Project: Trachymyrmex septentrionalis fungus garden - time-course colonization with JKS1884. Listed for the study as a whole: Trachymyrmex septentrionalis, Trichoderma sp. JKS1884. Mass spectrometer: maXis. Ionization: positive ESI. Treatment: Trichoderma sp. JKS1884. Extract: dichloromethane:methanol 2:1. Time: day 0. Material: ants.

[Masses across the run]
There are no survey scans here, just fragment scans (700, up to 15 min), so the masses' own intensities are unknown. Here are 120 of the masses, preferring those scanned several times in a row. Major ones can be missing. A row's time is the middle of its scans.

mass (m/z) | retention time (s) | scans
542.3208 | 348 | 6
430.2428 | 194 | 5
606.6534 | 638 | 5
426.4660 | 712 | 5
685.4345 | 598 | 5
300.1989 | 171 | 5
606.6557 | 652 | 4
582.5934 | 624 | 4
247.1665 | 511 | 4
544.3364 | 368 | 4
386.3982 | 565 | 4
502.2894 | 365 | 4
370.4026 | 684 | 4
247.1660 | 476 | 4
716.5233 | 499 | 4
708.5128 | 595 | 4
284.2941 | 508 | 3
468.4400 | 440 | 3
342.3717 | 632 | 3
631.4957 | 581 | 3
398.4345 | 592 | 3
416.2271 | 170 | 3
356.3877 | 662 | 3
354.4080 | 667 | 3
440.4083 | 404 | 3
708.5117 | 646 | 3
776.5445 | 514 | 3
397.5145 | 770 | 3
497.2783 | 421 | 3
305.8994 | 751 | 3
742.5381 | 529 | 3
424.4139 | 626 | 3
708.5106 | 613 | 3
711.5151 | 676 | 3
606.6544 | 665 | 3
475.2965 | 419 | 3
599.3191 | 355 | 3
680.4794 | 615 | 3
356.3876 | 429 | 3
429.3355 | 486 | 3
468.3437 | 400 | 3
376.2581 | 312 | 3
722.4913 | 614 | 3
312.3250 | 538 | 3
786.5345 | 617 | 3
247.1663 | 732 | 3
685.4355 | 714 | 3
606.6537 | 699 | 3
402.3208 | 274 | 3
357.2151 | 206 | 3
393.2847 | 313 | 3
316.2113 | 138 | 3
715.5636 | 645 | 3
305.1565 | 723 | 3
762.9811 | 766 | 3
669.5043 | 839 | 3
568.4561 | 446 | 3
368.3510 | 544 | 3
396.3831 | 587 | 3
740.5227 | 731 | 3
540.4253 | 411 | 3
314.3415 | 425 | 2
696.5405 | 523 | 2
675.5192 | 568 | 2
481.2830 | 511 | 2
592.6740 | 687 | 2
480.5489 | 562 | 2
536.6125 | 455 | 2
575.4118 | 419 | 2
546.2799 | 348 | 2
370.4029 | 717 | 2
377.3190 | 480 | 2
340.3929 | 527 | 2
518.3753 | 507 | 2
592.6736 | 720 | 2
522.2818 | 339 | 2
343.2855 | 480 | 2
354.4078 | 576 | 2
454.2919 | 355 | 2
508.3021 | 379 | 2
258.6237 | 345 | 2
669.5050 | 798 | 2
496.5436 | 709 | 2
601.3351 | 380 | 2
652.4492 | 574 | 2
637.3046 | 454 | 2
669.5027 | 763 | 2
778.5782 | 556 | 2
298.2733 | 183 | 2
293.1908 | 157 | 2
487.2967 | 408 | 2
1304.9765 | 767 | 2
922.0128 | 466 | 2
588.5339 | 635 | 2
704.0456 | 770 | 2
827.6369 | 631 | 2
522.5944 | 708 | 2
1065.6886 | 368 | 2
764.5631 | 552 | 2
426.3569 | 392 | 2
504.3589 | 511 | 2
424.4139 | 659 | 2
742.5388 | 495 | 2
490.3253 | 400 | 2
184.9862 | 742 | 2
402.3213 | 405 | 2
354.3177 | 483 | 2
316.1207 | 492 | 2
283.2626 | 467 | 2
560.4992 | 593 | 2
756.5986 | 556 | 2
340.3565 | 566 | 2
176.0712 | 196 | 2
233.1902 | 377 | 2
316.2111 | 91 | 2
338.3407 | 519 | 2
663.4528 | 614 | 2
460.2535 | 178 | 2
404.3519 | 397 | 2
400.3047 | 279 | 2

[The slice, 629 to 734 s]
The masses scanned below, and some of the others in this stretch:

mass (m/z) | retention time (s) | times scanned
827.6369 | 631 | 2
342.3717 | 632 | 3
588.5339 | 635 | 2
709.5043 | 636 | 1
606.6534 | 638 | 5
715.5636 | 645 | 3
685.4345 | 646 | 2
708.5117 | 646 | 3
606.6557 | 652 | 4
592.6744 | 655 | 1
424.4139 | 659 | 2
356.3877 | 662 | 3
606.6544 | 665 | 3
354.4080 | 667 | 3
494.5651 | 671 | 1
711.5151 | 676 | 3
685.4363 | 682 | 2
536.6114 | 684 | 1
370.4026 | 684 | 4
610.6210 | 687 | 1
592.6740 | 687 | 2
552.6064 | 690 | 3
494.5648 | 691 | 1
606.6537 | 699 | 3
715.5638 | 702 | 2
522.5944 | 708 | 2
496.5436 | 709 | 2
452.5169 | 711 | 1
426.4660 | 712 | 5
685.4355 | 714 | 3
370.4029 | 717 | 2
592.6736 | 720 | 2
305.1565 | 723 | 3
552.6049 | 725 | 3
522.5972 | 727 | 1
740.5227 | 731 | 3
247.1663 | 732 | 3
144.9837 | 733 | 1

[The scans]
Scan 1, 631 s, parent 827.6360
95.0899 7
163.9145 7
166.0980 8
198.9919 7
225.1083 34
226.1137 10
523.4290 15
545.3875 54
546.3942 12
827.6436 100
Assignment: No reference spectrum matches. Formula: undetermined. Small ions: 166.0980 C8H12N3O+.

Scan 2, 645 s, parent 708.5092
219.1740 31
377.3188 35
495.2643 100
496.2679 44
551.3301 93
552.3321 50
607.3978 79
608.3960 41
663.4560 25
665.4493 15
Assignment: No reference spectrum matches. Formula: undetermined. Losses from the precursor: C2H7N to 663.4560.

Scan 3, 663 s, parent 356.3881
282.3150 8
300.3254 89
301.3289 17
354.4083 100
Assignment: Tentative composition C23H50NO+. May be an in-source fragment.

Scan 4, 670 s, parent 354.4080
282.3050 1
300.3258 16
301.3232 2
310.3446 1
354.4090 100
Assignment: Tentative composition C24H52N+. This scan alone may not settle the call.

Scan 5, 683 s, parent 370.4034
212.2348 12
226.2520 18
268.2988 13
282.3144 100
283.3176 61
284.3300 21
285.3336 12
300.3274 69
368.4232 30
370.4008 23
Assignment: Tentative composition C24H52NO+. This scan alone may not settle the call.

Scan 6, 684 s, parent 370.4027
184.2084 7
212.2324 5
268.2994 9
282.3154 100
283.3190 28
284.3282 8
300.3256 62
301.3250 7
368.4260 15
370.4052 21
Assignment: Tentative composition C24H52NO+. This scan alone may not settle the call.

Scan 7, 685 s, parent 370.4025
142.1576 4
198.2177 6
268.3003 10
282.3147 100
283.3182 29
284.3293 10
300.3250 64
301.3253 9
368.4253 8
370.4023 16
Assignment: Tentative composition C24H52NO+. This scan alone may not settle the call.

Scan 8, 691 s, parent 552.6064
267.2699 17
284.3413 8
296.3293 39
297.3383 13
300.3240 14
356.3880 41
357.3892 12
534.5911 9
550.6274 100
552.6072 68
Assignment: Tentative composition C37H78NO+.

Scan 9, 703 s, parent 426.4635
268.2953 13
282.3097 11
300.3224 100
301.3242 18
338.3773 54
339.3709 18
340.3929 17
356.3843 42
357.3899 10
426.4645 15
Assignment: Tentative composition C28H60NO+. This scan alone may not settle the call. Much of the strong signal is not assigned to this ion.

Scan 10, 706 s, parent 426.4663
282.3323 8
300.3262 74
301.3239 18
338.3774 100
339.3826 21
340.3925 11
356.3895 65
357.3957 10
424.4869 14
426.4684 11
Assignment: Tentative composition C28H60NO+. This scan alone may not settle the call.

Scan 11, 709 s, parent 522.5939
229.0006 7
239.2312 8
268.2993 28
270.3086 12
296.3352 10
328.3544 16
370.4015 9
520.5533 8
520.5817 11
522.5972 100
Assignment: Tentative composition C36H76N+. This scan alone may not settle the call.

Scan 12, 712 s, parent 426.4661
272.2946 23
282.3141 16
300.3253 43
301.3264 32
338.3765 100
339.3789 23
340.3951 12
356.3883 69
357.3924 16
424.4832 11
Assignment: Tentative composition C28H60NO+. This scan alone may not settle the call.

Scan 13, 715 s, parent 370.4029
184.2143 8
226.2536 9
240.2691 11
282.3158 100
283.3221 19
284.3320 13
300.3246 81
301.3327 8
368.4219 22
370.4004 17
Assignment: Tentative composition C24H52NO+. This scan alone may not settle the call. Confidence 0.83.
Fragment ions: m/z 284.3320 C19H42N+ (loss of C5H10O); m/z 282.3158 C19H40N+ (loss of C5H12O); m/z 240.2691 C16H34N+; m/z 226.2536 C15H32N+

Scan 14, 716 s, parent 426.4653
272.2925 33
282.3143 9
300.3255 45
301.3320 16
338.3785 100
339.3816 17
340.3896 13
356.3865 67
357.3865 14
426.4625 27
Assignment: Tentative composition C28H60NO+. This scan alone may not settle the call.

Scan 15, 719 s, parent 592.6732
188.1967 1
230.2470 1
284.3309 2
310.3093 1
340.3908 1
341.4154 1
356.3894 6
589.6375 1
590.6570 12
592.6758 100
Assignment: Composition C41H86N+; not identified further. This scan alone may not settle the call.

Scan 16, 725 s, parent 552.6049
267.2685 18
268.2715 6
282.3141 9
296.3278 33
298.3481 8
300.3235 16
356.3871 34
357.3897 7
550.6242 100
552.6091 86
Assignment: Tentative composition C37H78NO+.

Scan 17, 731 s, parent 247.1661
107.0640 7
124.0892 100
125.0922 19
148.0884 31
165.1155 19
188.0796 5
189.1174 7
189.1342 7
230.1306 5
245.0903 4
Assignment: Composition C12H19N6+; not identified further. This ion alone may not settle the call. Much of the strong signal is not assigned to this ion.

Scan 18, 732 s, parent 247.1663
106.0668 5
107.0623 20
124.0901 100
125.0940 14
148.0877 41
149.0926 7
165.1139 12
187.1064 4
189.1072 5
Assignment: Tentative composition C12H19N6+. This ion alone may not settle the call. Much of the strong signal is not assigned to this ion.

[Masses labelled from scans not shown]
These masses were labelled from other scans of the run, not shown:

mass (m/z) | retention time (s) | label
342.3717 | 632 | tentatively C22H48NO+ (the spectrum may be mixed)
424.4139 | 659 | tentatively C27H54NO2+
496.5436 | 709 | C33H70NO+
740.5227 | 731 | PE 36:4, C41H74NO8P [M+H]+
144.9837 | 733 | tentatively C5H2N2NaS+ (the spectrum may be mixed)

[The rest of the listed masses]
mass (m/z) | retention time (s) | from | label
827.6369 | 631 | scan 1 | not assigned
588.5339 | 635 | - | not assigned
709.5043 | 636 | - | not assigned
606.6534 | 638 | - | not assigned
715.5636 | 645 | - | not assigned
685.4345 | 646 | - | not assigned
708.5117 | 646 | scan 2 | not assigned
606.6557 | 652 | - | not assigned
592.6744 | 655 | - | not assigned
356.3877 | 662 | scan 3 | tentatively C23H50NO+
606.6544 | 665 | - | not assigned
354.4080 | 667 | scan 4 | tentatively C24H52N+
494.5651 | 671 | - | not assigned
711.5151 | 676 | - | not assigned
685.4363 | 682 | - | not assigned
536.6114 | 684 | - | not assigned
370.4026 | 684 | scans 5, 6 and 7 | tentatively C24H52NO+
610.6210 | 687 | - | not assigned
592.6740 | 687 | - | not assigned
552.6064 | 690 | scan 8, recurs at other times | tentatively C37H78NO+ (perhaps background, or a peak's tail)
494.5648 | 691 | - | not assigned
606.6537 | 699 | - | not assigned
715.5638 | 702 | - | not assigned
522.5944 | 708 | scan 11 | tentatively C36H76N+
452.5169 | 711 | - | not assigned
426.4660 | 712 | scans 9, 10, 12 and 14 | tentatively C28H60NO+ (the spectrum may be mixed)
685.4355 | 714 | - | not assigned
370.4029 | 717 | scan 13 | tentatively C24H52NO+
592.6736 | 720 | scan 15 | probably C41H86N+
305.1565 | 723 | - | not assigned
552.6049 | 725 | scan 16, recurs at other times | tentatively C37H78NO+ (perhaps background, or a peak's tail)
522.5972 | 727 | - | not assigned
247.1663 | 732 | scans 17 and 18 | probably C12H19N6+ (the spectrum may be mixed)